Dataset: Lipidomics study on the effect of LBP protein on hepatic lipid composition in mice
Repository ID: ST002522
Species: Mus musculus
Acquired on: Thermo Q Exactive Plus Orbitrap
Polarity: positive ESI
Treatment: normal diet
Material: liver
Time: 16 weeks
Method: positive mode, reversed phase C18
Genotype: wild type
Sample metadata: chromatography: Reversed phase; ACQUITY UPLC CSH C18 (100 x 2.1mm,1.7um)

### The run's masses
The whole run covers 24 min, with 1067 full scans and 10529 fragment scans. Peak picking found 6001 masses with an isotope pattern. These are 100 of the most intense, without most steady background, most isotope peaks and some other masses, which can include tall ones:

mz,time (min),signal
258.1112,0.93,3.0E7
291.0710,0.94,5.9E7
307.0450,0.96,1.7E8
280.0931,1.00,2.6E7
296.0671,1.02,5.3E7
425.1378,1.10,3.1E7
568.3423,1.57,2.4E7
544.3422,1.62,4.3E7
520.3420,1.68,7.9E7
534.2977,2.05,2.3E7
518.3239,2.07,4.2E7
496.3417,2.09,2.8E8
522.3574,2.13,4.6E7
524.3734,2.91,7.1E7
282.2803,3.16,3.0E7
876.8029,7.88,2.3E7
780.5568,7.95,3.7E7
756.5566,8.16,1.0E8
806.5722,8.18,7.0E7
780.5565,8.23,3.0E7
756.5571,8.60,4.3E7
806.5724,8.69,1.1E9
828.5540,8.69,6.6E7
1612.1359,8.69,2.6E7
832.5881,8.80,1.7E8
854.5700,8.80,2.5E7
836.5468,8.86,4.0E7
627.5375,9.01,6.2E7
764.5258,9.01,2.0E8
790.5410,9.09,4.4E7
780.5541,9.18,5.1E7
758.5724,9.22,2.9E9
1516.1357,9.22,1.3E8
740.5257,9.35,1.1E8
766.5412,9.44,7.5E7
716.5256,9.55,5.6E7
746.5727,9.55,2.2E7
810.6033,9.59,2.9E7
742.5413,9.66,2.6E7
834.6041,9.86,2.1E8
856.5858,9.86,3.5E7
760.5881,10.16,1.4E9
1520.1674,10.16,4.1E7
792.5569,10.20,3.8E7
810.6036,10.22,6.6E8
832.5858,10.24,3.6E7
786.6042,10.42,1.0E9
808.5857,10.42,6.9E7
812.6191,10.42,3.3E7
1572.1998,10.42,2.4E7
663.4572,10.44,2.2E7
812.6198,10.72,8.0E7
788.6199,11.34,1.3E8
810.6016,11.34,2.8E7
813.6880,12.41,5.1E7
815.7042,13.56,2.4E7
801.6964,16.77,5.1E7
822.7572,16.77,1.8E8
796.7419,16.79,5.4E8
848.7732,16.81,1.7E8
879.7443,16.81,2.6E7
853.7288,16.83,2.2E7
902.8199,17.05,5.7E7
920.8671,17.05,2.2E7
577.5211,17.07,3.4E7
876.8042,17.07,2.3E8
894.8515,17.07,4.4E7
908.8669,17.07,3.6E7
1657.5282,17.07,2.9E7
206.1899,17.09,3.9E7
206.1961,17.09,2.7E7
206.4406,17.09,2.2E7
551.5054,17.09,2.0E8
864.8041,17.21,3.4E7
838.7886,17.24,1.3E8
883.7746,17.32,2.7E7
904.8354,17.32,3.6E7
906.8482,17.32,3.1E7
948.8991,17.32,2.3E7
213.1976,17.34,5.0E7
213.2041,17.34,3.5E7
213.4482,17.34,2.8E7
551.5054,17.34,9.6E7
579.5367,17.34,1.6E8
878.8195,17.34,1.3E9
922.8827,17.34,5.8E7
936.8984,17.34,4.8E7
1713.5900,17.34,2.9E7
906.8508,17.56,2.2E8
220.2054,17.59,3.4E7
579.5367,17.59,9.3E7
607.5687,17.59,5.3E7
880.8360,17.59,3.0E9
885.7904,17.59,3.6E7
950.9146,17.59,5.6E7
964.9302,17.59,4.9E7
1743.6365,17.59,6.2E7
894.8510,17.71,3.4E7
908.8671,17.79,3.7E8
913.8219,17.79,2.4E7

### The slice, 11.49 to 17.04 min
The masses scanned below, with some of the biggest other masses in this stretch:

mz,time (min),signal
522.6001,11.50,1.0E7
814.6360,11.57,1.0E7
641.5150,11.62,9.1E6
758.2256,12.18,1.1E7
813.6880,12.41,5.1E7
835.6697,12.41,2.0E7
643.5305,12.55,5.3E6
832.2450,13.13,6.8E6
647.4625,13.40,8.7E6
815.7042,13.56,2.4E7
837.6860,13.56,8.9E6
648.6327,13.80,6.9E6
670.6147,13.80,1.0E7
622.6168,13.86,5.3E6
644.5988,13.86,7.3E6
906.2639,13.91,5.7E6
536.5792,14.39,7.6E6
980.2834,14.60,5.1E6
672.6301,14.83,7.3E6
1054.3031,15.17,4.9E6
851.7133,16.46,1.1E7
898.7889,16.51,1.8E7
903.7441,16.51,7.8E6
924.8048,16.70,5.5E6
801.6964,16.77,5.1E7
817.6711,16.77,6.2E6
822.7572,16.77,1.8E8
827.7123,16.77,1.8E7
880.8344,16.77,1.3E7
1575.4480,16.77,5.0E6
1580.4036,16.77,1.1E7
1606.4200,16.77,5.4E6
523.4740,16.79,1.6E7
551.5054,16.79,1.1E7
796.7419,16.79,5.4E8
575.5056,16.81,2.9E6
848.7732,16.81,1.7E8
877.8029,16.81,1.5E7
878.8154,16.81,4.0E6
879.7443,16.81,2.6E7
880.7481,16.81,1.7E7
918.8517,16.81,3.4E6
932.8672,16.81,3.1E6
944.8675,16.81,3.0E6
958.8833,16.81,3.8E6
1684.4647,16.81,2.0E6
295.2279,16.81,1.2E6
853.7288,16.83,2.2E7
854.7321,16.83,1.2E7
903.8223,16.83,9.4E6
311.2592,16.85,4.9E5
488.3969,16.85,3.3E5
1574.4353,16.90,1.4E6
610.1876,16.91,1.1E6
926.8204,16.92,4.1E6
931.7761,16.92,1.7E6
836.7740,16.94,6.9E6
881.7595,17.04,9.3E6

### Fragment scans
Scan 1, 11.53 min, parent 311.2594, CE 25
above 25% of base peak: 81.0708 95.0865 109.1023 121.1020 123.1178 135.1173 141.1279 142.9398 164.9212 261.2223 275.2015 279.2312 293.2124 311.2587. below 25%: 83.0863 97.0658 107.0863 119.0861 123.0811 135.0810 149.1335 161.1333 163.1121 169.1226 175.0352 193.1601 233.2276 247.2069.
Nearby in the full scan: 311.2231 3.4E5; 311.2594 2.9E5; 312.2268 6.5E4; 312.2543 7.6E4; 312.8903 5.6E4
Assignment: Ion formula C19H35O3+; adduct and structure open. This scan alone may not settle the call. The spectrum may be mixed.
Peak assignments: 311.2587: C19H35O3+ precursor; 247.2069: C17H27O+; 233.2276: C17H29+; 193.1601: C13H21O+; 163.1121: C11H15O+; 161.1333: C12H17+; 149.1335: C11H17+; 141.1279: C9H17O+; 135.1173: C10H15+; 135.0810: C9H11O+; 123.1178: C9H15+; 123.0811: C8H11O+; 121.1020: C9H13+; 119.0861: C9H11+; 109.1023: C8H13+; 107.0863: C8H11+; 97.0658: C6H9O+; 95.0865: C7H11+; 83.0863: C6H11+; 81.0708: C6H9+

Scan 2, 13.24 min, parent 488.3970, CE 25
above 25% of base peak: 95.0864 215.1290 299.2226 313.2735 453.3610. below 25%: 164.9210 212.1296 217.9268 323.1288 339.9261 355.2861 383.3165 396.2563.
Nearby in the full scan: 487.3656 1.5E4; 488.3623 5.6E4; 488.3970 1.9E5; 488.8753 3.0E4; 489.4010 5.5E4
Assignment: Tentative composition C27H54NO6+. The call may need more than this one scan.

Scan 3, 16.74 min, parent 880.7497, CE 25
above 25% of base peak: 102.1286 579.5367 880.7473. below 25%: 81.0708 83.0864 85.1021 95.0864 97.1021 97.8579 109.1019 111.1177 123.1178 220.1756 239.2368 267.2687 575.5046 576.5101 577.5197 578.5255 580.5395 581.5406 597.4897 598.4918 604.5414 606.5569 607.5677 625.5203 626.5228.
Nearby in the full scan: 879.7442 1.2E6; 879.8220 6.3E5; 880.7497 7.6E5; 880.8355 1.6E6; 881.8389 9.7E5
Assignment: Ion formula C55H100NaO6+; adduct and structure open. Class: Glycerolipids. What was isolated is the M+1 isotope of that ion. The spectrum may be mixed.

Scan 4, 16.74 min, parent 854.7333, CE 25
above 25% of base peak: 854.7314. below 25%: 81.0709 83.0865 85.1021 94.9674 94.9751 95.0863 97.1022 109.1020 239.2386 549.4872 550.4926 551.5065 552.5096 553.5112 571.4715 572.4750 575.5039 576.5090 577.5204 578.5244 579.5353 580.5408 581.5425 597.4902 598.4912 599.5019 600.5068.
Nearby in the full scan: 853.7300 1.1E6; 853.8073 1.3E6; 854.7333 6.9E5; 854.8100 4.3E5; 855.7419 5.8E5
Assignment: Tentative composition C53H98NaO6+. What was isolated is the M+1 isotope of that ion.

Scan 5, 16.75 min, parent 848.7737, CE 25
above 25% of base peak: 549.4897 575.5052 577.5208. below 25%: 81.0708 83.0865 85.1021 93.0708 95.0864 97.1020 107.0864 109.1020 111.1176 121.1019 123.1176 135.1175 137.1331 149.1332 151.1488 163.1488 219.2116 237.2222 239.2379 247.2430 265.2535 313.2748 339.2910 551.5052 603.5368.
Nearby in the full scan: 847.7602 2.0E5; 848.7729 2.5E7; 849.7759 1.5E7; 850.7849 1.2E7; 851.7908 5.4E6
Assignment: triacylglycerol; TG 50:2; C53H98O6; [M+NH4]+. Only the total of carbons and double bonds is known.
Peak assignments: 135.1175: C10H15+; 123.1176: C9H15+; 121.1019: C9H13+; 111.1176: C8H15+; 109.1020: C8H13+; 97.1020: C7H13+; 95.0864: C7H11+; 83.0865: C6H11+; 81.0708: C6H9+

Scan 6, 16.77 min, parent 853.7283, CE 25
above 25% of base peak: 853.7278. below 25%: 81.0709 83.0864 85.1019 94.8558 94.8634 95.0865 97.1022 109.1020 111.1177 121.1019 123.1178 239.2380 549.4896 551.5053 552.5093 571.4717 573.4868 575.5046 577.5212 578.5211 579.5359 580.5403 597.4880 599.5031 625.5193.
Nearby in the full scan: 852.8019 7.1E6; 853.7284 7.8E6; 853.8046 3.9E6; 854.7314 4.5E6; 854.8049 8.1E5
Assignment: Appears at about the same time as scan 5, and together they fit one molecule, C53H98O6, as [M+NH4]+ there and [M+Na]+ here. That would make the ion C53H98NaO6+.
Peak assignments: 853.7278: C53H98NaO6+ precursor; 579.5359: C35H72NaO4+; 577.5212: C35H70NaO4+; 575.5046: C35H68NaO4+; 551.5053: C33H68NaO4+; 549.4896: C33H66NaO4+; 239.2380: C16H31O+; 123.1178: C9H15+; 121.1019: C9H13+; 111.1177: C8H15+; 109.1020: C8H13+; 97.1022: C7H13+; 95.0865: C7H11+; 85.1019: C6H13+; 83.0864: C6H11+; 81.0709: C6H9+

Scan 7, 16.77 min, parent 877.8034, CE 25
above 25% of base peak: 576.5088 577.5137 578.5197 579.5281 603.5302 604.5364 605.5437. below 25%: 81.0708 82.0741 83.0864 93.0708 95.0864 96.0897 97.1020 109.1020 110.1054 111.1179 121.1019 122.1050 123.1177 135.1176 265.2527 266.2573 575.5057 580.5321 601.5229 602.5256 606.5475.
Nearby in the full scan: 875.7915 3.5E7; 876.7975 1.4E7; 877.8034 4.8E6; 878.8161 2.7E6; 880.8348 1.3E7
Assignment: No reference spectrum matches. No confident formula. Fragments with one fitting formula: 135.1176 C10H15+, 123.1177 C9H15+, 121.1019 C9H13+, 109.1020 C8H13+, 97.1020 C7H13+, 95.0864 C7H11+, 83.0864 C6H11+, 81.0708 C6H9+.

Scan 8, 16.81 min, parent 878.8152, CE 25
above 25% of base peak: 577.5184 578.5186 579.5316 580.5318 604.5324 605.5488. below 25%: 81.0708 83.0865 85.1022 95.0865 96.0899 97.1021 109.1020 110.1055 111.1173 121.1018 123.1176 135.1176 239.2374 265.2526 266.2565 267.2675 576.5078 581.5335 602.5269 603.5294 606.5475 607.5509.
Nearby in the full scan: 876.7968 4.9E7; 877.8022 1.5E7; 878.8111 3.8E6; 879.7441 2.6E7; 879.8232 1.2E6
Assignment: Tentative composition C55H106NO6+. What was isolated is the M+2 isotope of that ion.

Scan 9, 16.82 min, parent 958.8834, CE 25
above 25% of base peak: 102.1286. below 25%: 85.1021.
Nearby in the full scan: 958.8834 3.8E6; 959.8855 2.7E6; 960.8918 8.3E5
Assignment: Tentative composition C61H116NO6+.
Peak assignments: 85.1021: C6H13+

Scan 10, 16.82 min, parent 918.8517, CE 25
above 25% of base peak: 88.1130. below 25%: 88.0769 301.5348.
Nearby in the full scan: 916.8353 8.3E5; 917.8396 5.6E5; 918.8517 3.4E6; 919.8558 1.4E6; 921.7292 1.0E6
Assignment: Tentative composition C58H112NO6+. Class: Glycerolipids. This scan alone may not settle the call.

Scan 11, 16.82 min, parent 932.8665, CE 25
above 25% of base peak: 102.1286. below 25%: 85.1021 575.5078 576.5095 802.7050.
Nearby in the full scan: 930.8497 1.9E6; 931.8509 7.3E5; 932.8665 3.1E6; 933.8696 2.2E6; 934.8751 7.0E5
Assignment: Ion formula C59H114NO6+; adduct and structure open. Class: Glycerolipids. This scan alone may not settle the call.
Peak assignments: 85.1021: C6H13+

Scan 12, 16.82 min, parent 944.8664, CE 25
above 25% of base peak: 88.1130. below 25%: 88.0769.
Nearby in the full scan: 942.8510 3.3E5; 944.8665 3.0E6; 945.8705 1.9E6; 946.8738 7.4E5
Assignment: Tentative composition C60H114NO6+.

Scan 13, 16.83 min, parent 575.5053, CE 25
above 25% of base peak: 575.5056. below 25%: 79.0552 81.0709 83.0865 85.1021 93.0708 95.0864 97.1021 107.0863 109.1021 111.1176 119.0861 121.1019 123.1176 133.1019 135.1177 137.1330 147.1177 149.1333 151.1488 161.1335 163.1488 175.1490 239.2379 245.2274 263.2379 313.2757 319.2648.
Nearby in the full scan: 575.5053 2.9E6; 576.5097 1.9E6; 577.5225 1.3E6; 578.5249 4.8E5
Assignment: Ion C37H67O4+, likely [M+H-H2O]+ of C37H68O5; structure open. Class: Glycerolipids.
Peak assignments: 575.5056: C37H67O4+ precursor; 319.2648: C21H35O2+; 313.2757: C19H37O3+; 175.1490: C13H19+; 163.1488: C12H19+; 161.1335: C12H17+; 151.1488: C11H19+; 149.1333: C11H17+; 147.1177: C11H15+; 137.1330: C10H17+; 135.1177: C10H15+; 133.1019: C10H13+; 123.1176: C9H15+; 121.1019: C9H13+; 119.0861: C9H11+; 111.1176: C8H15+; 109.1021: C8H13+; 107.0863: C8H11+; 97.1021: C7H13+; 95.0864: C7H11+; 93.0708: C7H9+; 85.1021: C6H13+; 83.0865: C6H11+; 81.0709: C6H9+; 79.0552: C6H7+

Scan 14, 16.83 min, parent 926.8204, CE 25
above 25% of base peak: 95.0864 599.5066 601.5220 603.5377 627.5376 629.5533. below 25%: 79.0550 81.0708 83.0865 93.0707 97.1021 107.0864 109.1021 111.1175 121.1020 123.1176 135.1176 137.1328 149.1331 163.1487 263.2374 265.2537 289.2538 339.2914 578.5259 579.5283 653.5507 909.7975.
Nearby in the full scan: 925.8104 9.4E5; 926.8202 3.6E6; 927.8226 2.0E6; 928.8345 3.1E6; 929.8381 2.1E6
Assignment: Level 3: TG 56:5 | C59H104O6 | [M+NH4]+.
Peak assignments: 909.7975: C59H105O6+; 629.5533: C41H73O4+; 627.5376: C41H71O4+; 603.5377: C39H71O4+; 601.5220: C39H69O4+; 599.5066: C39H67O4+; 339.2914: C21H39O3+; 163.1487: C12H19+; 149.1331: C11H17+; 137.1328: C10H17+; 135.1176: C10H15+; 123.1176: C9H15+; 121.1020: C9H13+; 111.1175: C8H15+; 109.1021: C8H13+; 107.0864: C8H11+; 97.1021: C7H13+; 95.0864: C7H11+; 93.0707: C7H9+; 83.0865: C6H11+; 81.0708: C6H9+; 79.0550: C6H7+

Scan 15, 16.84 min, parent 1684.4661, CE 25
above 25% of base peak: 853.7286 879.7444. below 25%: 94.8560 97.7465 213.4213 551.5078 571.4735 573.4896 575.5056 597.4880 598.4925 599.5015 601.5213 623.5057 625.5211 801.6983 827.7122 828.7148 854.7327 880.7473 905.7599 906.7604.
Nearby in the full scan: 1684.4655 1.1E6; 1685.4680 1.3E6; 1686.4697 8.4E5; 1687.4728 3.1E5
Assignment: Elutes with scan 5, and together they fit one molecule, C53H98O6, as [M+NH4]+ there and [2M+Na]+ here. The ion is then C106H196NaO12+.

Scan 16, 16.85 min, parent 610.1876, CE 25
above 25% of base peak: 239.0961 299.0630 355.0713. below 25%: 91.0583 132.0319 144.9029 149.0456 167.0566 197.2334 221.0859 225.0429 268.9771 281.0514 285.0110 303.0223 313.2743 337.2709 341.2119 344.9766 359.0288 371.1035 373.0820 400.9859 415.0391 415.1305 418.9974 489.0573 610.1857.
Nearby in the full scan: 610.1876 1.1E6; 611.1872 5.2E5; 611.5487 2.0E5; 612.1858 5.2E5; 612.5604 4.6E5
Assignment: Likely siloxane background ion.

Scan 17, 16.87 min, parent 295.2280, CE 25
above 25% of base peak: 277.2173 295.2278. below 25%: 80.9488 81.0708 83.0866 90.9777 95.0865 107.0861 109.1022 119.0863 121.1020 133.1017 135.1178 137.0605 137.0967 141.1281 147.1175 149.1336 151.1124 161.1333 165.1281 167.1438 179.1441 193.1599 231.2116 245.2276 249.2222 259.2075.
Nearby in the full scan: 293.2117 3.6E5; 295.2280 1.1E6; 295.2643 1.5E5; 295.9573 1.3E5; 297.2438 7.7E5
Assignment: Ion C18H31O3+, likely [M+H]+ of C18H30O3; structure open.

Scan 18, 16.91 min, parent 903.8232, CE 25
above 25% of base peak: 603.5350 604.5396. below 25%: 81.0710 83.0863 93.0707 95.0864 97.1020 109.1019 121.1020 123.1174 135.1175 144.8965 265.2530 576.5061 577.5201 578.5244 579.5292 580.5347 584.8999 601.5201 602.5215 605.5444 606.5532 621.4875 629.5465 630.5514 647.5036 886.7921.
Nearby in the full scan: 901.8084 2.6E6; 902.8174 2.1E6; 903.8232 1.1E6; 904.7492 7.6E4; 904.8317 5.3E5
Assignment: Ion formula C57H108NO6+; adduct and structure open. What was isolated is the M+1 isotope of that ion.

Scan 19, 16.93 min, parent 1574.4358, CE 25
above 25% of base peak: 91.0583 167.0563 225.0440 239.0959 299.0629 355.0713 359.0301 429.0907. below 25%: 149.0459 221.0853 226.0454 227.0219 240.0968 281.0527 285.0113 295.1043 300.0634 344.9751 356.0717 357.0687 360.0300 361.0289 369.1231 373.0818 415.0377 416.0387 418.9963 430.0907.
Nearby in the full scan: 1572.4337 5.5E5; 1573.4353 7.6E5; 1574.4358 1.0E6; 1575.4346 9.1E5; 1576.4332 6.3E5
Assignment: Likely siloxane background ion.

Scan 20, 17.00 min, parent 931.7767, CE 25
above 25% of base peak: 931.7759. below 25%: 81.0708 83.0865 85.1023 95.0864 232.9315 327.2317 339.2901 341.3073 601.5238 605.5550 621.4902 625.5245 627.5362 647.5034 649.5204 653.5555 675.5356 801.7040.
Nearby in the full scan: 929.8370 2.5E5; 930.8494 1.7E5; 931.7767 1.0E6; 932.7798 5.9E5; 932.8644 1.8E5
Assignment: Comes out with scan 14, and the two masses fit one molecule, C59H104O6, as [M+NH4]+ there and [M+Na]+ here. That would make the ion C59H104NaO6+.
Peak assignments: 931.7759: C59H104NaO6+ precursor; 675.5356: C43H72NaO4+; 649.5204: C41H70NaO4+; 627.5362: C39H72NaO4+; 625.5245: C41H69O4+; 621.4902: C39H66NaO4+; 341.3073: C21H41O3+; 339.2901: C19H40NaO3+; 327.2317: C20H32NaO2+; 95.0864: C7H11+; 85.1023: C6H13+; 83.0865: C6H11+; 81.0708: C6H9+

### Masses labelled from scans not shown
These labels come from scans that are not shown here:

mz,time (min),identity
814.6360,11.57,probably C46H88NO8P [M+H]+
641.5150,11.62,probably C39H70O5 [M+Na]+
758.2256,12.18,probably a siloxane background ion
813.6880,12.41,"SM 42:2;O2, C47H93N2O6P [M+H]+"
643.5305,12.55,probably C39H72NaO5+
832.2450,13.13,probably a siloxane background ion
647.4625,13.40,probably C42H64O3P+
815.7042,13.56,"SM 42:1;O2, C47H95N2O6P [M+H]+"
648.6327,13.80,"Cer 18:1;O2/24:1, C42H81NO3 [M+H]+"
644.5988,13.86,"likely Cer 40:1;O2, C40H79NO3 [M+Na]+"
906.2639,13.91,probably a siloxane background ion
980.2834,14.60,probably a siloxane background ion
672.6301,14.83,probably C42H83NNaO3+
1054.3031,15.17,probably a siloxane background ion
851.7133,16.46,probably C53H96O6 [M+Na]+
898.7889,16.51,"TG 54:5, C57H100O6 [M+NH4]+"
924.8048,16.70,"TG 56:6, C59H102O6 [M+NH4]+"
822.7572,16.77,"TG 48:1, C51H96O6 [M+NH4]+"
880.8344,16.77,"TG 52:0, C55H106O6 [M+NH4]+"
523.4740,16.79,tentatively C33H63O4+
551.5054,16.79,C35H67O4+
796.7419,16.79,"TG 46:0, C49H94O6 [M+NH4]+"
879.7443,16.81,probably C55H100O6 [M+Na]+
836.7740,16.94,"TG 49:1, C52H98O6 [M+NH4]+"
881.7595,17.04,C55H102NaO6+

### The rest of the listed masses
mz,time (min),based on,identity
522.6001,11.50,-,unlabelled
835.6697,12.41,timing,probably [M+Na]+ of the molecule that gives 813.6880 (SM 42:2;O2)
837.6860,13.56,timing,probably [M+Na]+ of the molecule that gives 815.7042 (SM 42:1;O2)
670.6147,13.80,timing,probably [M+Na]+ of the molecule that gives 648.6327 (Cer 18:1;O2/24:1)
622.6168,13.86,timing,probably [M+H]+ of the molecule that gives 644.5988 (likely Cer 40:1;O2)
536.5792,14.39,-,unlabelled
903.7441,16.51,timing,probably [M+Na]+ of the molecule that gives 898.7889 (TG 54:5)
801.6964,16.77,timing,probably [M+Na]+ of the molecule that gives 796.7419 (TG 46:0)
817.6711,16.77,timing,probably [M+K]+ of the molecule that gives 796.7419 (TG 46:0)
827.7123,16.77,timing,probably [M+Na]+ of the molecule that gives 822.7572 (TG 48:1)
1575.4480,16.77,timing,probably [2M+NH4]+ of the molecule that gives 796.7419 (TG 46:0)
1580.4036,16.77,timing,probably [2M+Na]+ of the molecule that gives 796.7419 (TG 46:0)
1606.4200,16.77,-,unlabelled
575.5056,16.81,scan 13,probably C37H68O5 [M+H-H2O]+
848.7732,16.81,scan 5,"TG 50:2, C53H98O6 [M+NH4]+"
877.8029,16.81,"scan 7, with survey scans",probably an isotope peak of 874.7888
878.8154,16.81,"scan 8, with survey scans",probably an isotope peak of 874.7888
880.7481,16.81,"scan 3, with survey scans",probably an isotope peak of 879.7443
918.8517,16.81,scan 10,tentatively C58H112NO6+
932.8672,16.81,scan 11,probably C59H114NO6+
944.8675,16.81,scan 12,tentatively C60H114NO6+
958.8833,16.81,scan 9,tentatively C61H116NO6+
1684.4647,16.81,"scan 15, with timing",probably [2M+Na]+ of the molecule that gives 848.7732 (TG 50:2)
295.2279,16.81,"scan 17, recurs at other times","probably C18H30O3 [M+H]+ (perhaps background, or a peak's tail)"
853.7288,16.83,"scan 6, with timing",probably [M+Na]+ of the molecule that gives 848.7732 (TG 50:2)
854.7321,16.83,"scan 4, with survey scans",probably an isotope peak of 853.7288
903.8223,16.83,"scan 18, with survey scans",probably an isotope peak of 900.8045
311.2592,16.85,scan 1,probably C19H35O3+ (the spectrum may be mixed)
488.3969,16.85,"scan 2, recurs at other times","tentatively C27H54NO6+ (perhaps background, or a peak's tail)"
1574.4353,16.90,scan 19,probably a siloxane background ion
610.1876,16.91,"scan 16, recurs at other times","probably a siloxane background ion (perhaps background, or a peak's tail)"
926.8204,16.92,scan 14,"TG 56:5, C59H104O6 [M+NH4]+"
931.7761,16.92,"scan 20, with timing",probably [M+Na]+ of the molecule that gives 926.8204 (TG 56:5)

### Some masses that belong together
- At 12.41 min, 2 masses probably come from one molecule, SM 42:2;O2 (C47H93N2O6P): 813.6880 [M+H]+ and 835.6697 [M+Na]+.
- At 13.56 min, 2 masses probably come from one molecule, SM 42:1;O2 (C47H95N2O6P): 815.7042 [M+H]+ and 837.6860 [M+Na]+.
- At 13.80 min, 2 masses probably come from one molecule, Cer 18:1;O2/24:1 (C42H81NO3): 648.6327 [M+H]+ and 670.6147 [M+Na]+.
- At 13.86 min, 2 masses probably come from one molecule, likely Cer 40:1;O2 (C40H79NO3): 644.5988 [M+Na]+ and 622.6168 [M+H]+.
- At 16.51 min, 2 masses probably come from one molecule, TG 54:5 (C57H100O6): 898.7889 [M+NH4]+ and 903.7441 [M+Na]+.
- At 16.77 min, 2 masses probably come from one molecule, TG 48:1 (C51H96O6): 822.7572 [M+NH4]+ and 827.7123 [M+Na]+.
- At 16.79 min, 5 masses probably come from one molecule, TG 46:0 (C49H94O6): 796.7419 [M+NH4]+, 801.6964 [M+Na]+, 817.6711 [M+K]+, 1580.4036 [2M+Na]+ and 1575.4480 [2M+NH4]+.
- At 16.81 min, 3 masses probably come from one molecule, TG 50:2 (C53H98O6): 848.7732 [M+NH4]+, 853.7288 [M+Na]+ and 1684.4647 [2M+Na]+.
- At 16.92 min, 2 masses probably come from one molecule, TG 56:5 (C59H104O6): 926.8204 [M+NH4]+ and 931.7761 [M+Na]+.